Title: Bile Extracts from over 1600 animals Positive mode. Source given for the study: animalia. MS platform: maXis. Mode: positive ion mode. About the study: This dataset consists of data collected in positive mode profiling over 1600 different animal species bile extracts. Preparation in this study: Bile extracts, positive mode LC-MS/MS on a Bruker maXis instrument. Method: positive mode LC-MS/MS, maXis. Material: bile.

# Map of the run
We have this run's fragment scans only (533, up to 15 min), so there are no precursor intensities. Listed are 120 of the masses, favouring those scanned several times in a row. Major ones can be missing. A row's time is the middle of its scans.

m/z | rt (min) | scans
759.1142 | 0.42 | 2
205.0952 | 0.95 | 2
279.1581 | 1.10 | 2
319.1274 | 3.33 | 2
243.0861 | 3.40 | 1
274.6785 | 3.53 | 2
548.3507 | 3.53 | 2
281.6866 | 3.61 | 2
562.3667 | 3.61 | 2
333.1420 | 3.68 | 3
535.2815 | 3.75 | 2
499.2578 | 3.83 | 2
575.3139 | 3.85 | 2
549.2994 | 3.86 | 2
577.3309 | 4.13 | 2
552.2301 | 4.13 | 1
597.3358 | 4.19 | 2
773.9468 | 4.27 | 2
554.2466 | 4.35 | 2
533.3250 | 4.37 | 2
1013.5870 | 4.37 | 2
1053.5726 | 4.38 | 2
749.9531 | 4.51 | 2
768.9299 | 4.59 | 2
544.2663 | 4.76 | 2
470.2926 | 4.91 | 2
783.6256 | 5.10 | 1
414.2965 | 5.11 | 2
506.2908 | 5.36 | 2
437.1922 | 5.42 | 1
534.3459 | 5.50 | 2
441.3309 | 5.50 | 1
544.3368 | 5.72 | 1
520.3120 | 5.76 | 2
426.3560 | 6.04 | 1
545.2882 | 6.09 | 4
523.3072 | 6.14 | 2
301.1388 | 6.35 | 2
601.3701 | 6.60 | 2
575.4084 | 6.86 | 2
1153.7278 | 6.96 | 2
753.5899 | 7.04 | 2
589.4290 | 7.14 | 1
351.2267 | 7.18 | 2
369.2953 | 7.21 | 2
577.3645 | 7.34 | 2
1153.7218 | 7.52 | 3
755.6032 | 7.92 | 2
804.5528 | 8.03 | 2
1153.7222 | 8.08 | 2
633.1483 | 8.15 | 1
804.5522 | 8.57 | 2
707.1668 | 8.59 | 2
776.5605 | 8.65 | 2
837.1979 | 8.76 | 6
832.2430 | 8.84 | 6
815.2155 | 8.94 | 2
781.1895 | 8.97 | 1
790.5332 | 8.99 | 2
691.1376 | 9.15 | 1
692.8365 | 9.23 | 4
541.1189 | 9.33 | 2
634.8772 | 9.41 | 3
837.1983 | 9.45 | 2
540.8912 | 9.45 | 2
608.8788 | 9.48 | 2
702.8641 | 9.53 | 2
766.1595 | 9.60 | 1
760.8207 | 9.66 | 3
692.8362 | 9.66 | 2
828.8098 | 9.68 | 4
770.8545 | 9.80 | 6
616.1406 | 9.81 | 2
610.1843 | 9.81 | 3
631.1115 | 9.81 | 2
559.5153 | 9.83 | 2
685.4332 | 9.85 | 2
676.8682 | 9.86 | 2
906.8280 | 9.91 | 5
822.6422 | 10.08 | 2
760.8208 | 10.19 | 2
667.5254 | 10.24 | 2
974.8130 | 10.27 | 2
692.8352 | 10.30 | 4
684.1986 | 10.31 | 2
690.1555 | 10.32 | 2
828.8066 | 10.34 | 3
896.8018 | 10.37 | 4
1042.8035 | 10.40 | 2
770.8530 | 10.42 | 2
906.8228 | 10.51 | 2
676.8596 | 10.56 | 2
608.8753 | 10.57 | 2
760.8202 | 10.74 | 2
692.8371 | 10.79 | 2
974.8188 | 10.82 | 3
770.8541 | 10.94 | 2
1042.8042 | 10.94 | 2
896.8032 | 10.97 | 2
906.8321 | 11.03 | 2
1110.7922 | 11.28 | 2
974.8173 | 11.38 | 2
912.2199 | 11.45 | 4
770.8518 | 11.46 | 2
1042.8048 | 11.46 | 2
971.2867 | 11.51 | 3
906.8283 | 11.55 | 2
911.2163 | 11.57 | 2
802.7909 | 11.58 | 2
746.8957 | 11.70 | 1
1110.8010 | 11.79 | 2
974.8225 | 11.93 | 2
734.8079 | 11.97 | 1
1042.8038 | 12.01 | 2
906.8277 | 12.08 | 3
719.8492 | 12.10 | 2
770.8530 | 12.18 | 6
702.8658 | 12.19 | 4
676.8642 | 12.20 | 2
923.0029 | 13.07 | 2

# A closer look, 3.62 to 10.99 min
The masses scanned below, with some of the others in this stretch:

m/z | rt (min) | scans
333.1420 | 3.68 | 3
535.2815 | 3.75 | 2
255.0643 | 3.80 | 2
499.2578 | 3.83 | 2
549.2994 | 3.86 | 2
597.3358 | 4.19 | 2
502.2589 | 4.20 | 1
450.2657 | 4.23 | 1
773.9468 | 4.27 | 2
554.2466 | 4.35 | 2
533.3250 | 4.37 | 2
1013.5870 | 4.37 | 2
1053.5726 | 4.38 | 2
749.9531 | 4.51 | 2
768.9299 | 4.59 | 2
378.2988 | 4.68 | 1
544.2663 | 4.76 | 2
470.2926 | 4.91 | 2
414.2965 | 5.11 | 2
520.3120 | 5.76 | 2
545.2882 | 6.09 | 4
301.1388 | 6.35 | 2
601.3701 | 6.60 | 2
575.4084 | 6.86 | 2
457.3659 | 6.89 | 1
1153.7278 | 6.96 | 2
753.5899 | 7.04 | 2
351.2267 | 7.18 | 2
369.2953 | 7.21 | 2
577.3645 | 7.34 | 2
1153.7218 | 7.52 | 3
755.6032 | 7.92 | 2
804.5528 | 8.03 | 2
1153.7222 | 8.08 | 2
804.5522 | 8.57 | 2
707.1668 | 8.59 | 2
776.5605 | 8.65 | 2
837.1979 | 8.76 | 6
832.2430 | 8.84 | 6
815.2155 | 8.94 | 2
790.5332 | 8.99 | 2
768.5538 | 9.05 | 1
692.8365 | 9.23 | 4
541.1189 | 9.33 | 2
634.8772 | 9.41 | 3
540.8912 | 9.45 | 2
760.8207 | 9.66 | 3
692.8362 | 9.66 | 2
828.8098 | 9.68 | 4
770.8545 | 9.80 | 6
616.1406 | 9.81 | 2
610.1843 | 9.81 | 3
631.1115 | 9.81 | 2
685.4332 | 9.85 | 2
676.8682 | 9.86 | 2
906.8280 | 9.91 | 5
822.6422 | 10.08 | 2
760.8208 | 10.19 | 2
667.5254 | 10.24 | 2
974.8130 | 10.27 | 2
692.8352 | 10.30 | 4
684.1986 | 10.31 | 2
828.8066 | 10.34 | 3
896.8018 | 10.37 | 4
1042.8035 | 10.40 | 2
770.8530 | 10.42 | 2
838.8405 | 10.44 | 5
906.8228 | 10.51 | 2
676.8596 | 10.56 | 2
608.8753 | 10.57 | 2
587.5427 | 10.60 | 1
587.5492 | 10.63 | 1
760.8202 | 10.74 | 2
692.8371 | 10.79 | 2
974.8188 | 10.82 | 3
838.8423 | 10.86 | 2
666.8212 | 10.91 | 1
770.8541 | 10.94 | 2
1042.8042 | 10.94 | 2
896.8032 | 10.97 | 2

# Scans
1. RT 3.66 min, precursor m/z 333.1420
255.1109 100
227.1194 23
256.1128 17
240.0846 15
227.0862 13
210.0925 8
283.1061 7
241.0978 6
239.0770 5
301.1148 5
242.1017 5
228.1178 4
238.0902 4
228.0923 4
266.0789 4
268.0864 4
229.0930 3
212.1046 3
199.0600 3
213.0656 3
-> Ion C17H21N2O5+, likely [M+H]+ of C17H20N2O5; structure open. Estimated probability 0.87.
Peak formulas, by exact mass:
m/z 210.0925 C14H12NO+
m/z 227.1194 C14H15N2O+
m/z 240.0846 C11H14NO5+ (loss of C6H7N)
m/z 241.0978 C14H13N2O2+ (loss of C3H8O3)
m/z 242.1017 C11H16NO5+ (loss of C6H5N)
m/z 255.1109 C15H15N2O2+ (loss of C2H6O3)
m/z 283.1061 C16H15N2O3+
m/z 301.1148 C16H17N2O4+ (loss of CH4O)

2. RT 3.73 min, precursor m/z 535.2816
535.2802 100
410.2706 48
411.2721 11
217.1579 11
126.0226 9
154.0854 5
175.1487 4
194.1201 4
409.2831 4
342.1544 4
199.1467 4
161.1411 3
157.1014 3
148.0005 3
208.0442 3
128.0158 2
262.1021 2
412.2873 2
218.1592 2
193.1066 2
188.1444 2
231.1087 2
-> Ion formula probably C28H43N2O6S+. This ion alone may not settle the call. Estimated probability 0.60.
Peak formulas, by exact mass:
m/z 126.0226 C2H8NO3S+
m/z 128.0158 C5H6NOS+
m/z 154.0854 C8H12NO2+
m/z 157.1014 C12H13+
m/z 175.1487 C13H19+
m/z 188.1444 C13H18N+
m/z 193.1066 C8H17O5+
m/z 194.1201 C8H20NO2S+
m/z 199.1467 C15H19+
m/z 217.1579 C15H21O+
m/z 342.1544 C20H24NO2S+
m/z 409.2831 C26H37N2O2+
m/z 535.2802 precursor

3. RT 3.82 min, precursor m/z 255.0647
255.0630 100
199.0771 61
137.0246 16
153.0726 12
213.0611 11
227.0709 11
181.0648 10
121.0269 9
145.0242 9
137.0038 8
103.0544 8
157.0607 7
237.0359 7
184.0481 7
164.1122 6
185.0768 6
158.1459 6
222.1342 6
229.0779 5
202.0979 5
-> Composition C15H11O4+; not identified further.

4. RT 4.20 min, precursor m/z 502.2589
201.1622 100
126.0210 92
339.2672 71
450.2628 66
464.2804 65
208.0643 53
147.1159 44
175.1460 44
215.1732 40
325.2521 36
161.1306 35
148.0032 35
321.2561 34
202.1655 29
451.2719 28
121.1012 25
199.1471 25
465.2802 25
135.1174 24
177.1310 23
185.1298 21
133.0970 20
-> Composition C26H41NNaO5S+; not identified further. This ion alone may not settle the call. Estimated probability 0.91.
Peak formulas, by exact mass:
m/z 121.1012 C9H13+
m/z 126.0210 C2H8NO3S+
m/z 135.1174 C10H15+
m/z 147.1159 C11H15+
m/z 177.1310 C9H21OS+
m/z 208.0643 C7H14NO4S+

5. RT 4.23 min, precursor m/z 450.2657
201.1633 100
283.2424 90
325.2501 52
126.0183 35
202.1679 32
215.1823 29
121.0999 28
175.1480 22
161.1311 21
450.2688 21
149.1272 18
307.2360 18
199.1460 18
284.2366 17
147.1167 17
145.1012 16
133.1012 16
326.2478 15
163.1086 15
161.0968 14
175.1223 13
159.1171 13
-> Composition C25H40NO4S+; not identified further. Estimated probability 0.99. Class: Steroids and steroid derivatives.
Peak formulas, by exact mass:
m/z 121.0999 C9H13+
m/z 126.0183 C5H4NO3+
m/z 133.1012 C10H13+
m/z 145.1012 C11H13+
m/z 147.1167 C11H15+
m/z 159.1171 C12H15+
m/z 161.0968 C11H13O+
m/z 161.1311 C12H17+
m/z 175.1480 C13H19+
m/z 199.1460 C15H19+
m/z 201.1633 C15H21+
m/z 215.1823 C13H27S+
m/z 284.2366 C20H30N+
m/z 325.2501 C23H33O+
m/z 450.2688 precursor

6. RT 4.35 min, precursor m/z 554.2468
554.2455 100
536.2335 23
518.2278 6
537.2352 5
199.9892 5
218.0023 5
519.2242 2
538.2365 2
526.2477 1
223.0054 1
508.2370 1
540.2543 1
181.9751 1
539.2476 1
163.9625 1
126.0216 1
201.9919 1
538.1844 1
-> Level 4: C27H33FN7O3P | [M+H]+.
Peak formulas, by exact mass:
m/z 519.2242 C27H32N6O3P+ (loss of H2FN)
m/z 554.2455 precursor

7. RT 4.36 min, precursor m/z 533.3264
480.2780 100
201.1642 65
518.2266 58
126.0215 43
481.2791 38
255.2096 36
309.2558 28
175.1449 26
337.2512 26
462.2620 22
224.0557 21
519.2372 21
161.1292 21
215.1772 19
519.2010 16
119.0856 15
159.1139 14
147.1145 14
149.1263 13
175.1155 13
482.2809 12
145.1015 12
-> Ion C26H49N2O7S+, likely [M+NH4]+ of C26H45NO7S; structure open. Estimated probability 0.91. Class: Steroids and steroid derivatives. A better scan would help confirm this.
Peak formulas, by exact mass:
m/z 119.0856 C9H11+
m/z 126.0215 C2H8NO3S+
m/z 145.1015 C11H13+
m/z 161.1292 C7H17N2O2+
m/z 175.1155 C9H19OS+
m/z 175.1449 C8H19N2O2+
m/z 201.1642 C15H21+
m/z 215.1772 C16H23+
m/z 224.0557 C10H10NO5+
m/z 255.2096 C19H27+
m/z 309.2558 C23H33+
m/z 480.2780 C26H42NO5S+ (loss of 2 H2O + NH3)
Structure candidates for C26H45NO7S [M+NH4]+, most likely first:
CC(CCC(=O)NCCS(=O)(=O)O)C1CCC2C3(O)CCC4CC(O)CCC4(C)C3CC(O)C12C, p=8%
CC(CCC(=O)NCCS(=O)(=O)O)C1C(O)CC2C3C(O)CC4CC(O)CCC4(C)C3CCC21C, p=5%
Taurocholic acid, CC(CCC(=O)NCCS(=O)(=O)O)C1CCC2C3C(O)CC4CC(O)CCC4(C)C3CC(O)C12C, p=5%
none of these, p=82%

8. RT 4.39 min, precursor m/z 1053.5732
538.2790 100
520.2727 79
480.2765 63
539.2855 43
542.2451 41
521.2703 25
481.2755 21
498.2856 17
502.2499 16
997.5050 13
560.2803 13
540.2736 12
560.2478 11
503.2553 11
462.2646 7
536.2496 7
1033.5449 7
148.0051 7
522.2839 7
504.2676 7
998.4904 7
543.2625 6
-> Appears at about the same time as scan 7, and the two masses fit one molecule, C26H45NO7S, as [M+NH4]+ there and [2M+Na]+ here. So this ion is probably C52H90N2NaO14S2+.

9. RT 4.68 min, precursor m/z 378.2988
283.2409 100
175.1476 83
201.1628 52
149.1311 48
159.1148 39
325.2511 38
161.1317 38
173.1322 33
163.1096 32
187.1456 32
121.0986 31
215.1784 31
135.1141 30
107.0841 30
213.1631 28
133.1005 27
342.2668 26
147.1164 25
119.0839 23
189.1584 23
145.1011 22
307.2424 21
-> Composition C23H40NO3+; not identified further. Estimated probability 1.00. Class: Steroids and steroid derivatives.
Peak formulas, by exact mass:
m/z 107.0841 C8H11+
m/z 119.0839 C9H11+
m/z 133.1005 C10H13+
m/z 145.1011 C11H13+
m/z 147.1164 C11H15+
m/z 149.1311 C11H17+
m/z 161.1317 C12H17+
m/z 173.1322 C13H17+
m/z 175.1476 C13H19+
m/z 201.1628 C15H21+
m/z 215.1784 C16H23+
m/z 283.2409 C21H31+
m/z 307.2424 C23H31+
m/z 325.2511 C23H33O+ (loss of 2 H2O + NH3)

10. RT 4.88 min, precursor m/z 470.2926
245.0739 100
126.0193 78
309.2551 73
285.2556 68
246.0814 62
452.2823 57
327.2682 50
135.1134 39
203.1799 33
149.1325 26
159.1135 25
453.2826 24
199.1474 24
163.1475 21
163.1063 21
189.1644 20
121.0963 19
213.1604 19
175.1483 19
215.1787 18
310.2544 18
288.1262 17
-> Ion C25H44NO5S+, likely [M+H]+ of C25H43NO5S; structure open. Estimated probability 0.84. Class: Steroids and steroid derivatives.
Peak formulas, by exact mass:
m/z 126.0193 C5H4NO3+
m/z 149.1325 C11H17+
m/z 163.1475 C12H19+
m/z 175.1483 C13H19+
m/z 189.1644 C14H21+
m/z 199.1474 C15H19+
m/z 203.1799 C15H23+
m/z 215.1787 C16H23+
m/z 285.2556 C21H33+
m/z 288.1262 C13H22NO4S+
m/z 309.2551 C23H33+
m/z 452.2823 C25H42NO4S+ (loss of H2O)
Structure candidates for C25H43NO5S [M+H]+, most likely first:
CC(CC(=O)NCCS(=O)(=O)O)C1CCC2C3CCC4CC(O)CCC4(C)C3CCC12C (in silico), p=17%
CC12CCC3C(C(O)CC4CCCCC43C)C1CCC2CCCC(=O)NCCS(=O)(=O)O, p=3%
none of these, p=80%

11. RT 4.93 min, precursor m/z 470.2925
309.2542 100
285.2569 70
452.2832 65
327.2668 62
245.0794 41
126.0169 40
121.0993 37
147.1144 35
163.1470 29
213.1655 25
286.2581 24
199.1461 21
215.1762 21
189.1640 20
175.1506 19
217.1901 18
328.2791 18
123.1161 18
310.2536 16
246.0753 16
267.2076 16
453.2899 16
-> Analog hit: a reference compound | CC(CC(=O)NCCS(=O)(=O)O)C1CCC2C3C(O)CC4CC(O)CCC4(C)C3CCC12C | [M+H-H2O]+ | delta +2.0157 | +H2. That gives C25H44NO5S+. The link is tentative.
Peak formulas, by exact mass:
m/z 123.1161 C9H15+
m/z 126.0169 C5H4NO3+
m/z 163.1470 C12H19+
m/z 175.1506 C10H23S+
m/z 189.1640 C14H21+
m/z 199.1461 C15H19+
m/z 213.1655 C13H25S+
m/z 285.2569 C21H33+
m/z 309.2542 C23H33+
m/z 327.2668 C23H35O+
m/z 452.2832 C25H42NO4S+ (loss of H2O)

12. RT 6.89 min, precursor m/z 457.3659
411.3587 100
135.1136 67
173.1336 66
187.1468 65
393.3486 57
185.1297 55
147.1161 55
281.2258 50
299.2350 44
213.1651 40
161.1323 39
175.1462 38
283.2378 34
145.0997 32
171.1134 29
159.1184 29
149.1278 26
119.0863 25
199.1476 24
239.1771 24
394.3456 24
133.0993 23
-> Composition C30H49O3+; not identified further. Estimated probability 1.00.
Peak formulas, by exact mass:
m/z 119.0863 C9H11+
m/z 133.0993 C10H13+
m/z 145.0997 C11H13+
m/z 147.1161 C11H15+
m/z 161.1323 C12H17+
m/z 173.1336 C13H17+
m/z 175.1462 C13H19+
m/z 187.1468 C14H19+
m/z 199.1476 C15H19+
m/z 213.1651 C16H21+
m/z 239.1771 C18H23+
m/z 281.2258 C21H29+
m/z 299.2350 C21H31O+
m/z 393.3486 C29H45+ (loss of CH2O2 + H2O)
m/z 411.3587 C29H47O+ (loss of CH2O2)

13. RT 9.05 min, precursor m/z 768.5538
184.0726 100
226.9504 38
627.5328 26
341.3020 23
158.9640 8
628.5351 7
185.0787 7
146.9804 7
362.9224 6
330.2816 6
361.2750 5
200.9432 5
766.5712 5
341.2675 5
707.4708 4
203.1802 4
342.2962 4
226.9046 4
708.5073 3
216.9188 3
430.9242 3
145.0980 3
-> Composition C43H79NO8P+; not identified further. Estimated probability 0.98. Class: Glycerophospholipids.
Peak formulas, by exact mass:
m/z 184.0726 C5H15NO4P+
m/z 341.2675 C20H37O4+
m/z 341.3020 C21H41O3+
m/z 627.5328 C41H71O4+

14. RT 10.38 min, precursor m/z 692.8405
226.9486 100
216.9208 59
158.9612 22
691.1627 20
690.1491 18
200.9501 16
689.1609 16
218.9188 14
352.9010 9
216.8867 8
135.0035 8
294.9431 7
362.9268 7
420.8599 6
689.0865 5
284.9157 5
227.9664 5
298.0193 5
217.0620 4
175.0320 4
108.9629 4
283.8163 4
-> Reads as inorganic or metal-containing ion. Estimated probability 0.80.

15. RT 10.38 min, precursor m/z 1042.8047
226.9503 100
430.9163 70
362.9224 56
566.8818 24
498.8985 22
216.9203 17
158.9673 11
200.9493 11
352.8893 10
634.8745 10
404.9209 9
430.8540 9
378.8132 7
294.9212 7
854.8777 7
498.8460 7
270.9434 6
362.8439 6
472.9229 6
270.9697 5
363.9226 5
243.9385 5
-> Reads as salt cluster ion. Estimated probability 0.95.

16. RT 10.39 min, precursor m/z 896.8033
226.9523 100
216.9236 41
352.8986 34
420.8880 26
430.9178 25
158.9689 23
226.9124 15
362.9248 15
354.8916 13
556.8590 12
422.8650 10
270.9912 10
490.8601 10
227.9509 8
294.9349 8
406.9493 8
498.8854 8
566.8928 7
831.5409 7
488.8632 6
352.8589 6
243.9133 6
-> Reads as salt cluster ion (C11H13N2O26Na10K2+). Estimated probability 0.59.

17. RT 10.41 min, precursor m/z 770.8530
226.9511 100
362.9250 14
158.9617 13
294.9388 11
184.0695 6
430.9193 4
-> Reads as salt cluster ion. Estimated probability 0.90.

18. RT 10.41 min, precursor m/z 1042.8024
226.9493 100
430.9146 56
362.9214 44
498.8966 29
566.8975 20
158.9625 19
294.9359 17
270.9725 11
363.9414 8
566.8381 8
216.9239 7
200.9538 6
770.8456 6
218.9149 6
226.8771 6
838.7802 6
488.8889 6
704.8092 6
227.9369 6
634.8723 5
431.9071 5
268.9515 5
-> Reads as salt cluster ion. Estimated probability 0.94.

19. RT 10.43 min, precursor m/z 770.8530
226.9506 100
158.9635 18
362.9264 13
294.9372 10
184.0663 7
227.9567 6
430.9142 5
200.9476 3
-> Reads as salt cluster ion. Estimated probability 0.90.

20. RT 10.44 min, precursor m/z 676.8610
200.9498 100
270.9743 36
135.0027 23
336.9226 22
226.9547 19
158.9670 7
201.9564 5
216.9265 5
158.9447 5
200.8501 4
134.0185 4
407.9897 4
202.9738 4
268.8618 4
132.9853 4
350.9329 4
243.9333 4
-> Reads as inorganic or metal-containing ion. Estimated probability 0.80.

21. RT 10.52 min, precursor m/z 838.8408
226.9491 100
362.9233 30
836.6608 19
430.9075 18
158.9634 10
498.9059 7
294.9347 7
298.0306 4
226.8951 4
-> Reads as salt cluster ion. Estimated probability 0.89.

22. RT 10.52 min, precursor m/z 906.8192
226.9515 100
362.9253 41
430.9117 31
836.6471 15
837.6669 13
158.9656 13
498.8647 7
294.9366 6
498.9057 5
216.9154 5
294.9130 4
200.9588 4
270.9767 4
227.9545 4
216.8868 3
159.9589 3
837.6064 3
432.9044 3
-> Reads as salt cluster ion (C13H13O26Na14+). A better scan would help confirm this. Estimated probability 0.88.

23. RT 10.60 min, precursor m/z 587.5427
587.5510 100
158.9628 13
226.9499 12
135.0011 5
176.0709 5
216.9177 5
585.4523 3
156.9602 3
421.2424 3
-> Reads as inorganic or metal-containing ion. Estimated probability 0.80.

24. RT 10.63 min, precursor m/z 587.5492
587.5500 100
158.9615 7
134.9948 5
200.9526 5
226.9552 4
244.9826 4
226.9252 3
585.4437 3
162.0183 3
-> Reads as inorganic or metal-containing ion. Estimated probability 0.80.

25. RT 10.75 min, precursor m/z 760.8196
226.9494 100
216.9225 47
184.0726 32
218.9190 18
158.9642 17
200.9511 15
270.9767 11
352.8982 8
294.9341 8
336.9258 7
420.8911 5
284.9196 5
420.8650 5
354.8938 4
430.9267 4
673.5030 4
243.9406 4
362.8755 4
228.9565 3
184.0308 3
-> Reads as salt cluster ion (C10H10O20ClNa12+). Estimated probability 0.61.

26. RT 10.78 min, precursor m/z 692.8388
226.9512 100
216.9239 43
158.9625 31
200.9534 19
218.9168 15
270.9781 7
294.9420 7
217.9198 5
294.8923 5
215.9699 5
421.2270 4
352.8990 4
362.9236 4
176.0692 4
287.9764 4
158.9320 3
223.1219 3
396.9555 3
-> Reads as inorganic or metal-containing ion. Estimated probability 0.80.

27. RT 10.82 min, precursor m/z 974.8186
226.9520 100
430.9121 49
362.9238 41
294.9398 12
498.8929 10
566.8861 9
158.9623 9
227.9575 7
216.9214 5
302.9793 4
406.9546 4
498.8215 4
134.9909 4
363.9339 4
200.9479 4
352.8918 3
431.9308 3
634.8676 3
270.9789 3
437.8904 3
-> Reads as salt cluster ion. Estimated probability 0.65.

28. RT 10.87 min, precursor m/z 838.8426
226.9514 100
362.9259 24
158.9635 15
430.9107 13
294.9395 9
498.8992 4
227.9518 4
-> Reads as salt cluster ion. Estimated probability 0.89.

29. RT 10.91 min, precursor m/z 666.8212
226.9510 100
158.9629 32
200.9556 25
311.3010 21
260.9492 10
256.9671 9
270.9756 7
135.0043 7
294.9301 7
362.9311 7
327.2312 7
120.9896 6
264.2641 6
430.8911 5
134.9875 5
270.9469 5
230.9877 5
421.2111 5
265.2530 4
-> Reads as inorganic or metal-containing ion. Estimated probability 0.80.

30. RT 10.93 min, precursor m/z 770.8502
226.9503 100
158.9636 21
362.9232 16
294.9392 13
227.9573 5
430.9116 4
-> Reads as salt cluster ion. Estimated probability 0.90.

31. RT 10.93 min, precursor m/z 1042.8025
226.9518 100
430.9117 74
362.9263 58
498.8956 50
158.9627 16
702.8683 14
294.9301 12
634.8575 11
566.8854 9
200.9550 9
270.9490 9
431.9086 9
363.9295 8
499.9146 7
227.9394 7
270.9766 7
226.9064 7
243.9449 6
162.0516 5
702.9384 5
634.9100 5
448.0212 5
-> Reads as salt cluster ion. Estimated probability 0.94.

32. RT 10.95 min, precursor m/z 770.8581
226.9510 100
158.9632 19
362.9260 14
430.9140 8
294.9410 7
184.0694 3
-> Reads as salt cluster ion (C11H7O18F6Na10+). Estimated probability 0.90.

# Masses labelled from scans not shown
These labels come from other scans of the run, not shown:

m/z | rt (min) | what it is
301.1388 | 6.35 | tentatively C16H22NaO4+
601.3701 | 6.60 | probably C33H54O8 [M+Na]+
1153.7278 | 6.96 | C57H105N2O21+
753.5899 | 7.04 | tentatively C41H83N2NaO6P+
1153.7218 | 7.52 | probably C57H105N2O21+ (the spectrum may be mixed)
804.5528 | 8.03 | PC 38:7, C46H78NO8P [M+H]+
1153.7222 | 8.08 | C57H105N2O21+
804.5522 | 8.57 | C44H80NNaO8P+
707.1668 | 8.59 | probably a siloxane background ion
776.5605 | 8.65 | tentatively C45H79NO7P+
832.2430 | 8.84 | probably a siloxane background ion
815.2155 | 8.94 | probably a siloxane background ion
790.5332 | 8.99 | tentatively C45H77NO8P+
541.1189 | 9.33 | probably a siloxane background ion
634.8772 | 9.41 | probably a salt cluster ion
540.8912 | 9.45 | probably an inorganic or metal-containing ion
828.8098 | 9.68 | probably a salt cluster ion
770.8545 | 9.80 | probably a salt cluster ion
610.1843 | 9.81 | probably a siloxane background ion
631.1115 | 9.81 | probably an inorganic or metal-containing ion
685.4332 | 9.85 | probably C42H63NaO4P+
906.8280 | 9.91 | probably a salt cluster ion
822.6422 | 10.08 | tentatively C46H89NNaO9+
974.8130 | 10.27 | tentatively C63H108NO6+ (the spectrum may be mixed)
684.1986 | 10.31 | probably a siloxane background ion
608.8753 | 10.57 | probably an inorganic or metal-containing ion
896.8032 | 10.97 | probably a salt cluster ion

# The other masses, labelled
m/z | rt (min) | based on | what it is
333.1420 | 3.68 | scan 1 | probably C17H20N2O5 [M+H]+
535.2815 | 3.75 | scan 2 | tentatively C28H43N2O6S+
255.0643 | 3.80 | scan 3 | probably C15H11O4+
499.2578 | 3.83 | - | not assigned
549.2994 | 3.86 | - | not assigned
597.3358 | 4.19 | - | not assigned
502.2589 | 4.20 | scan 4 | probably C26H41NNaO5S+
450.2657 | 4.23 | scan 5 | C25H40NO4S+
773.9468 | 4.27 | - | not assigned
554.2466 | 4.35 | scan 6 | probably C27H33FN7O3P [M+H]+
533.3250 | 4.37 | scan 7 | probably C26H45NO7S [M+NH4]+
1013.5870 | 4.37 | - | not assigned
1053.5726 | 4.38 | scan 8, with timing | probably [2M+Na]+ of the molecule that gives 533.3250 (C26H45NO7S)
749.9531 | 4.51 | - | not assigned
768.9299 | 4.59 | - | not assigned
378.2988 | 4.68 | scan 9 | C23H40NO3+
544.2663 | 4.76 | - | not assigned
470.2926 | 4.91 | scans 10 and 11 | probably C25H43NO5S [M+H]+
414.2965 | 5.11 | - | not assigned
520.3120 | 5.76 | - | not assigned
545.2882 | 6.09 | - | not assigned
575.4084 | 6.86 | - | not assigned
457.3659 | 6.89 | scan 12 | C30H49O3+
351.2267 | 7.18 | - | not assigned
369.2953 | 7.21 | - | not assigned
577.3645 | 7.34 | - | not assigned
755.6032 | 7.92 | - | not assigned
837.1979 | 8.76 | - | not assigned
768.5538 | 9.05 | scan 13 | C43H79NO8P+
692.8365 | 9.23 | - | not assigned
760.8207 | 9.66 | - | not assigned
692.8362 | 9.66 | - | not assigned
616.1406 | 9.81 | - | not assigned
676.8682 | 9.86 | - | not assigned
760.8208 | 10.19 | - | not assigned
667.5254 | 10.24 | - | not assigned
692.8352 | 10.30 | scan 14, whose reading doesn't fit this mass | not assigned
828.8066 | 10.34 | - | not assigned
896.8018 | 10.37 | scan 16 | probably a salt cluster ion
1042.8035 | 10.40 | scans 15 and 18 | probably a salt cluster ion
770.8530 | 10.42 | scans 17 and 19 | probably a salt cluster ion
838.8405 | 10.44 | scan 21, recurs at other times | probably a salt cluster ion (perhaps background, or a peak's tail)
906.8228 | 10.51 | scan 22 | probably a salt cluster ion
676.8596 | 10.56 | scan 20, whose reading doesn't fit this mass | not assigned
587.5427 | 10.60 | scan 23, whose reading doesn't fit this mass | not assigned
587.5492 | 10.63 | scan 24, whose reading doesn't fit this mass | not assigned
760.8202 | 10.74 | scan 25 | probably a salt cluster ion
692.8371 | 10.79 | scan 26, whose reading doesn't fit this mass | not assigned
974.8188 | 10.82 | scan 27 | probably a salt cluster ion
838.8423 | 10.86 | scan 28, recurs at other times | probably a salt cluster ion (perhaps background, or a peak's tail)
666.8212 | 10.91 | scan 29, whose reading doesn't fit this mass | not assigned
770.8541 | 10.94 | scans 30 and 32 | probably a salt cluster ion
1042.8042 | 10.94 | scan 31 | probably a salt cluster ion

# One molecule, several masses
- At 4.37 min, 2 masses probably come from one molecule, C26H45NO7S: 533.3250 [M+NH4]+ and 1053.5726 [2M+Na]+.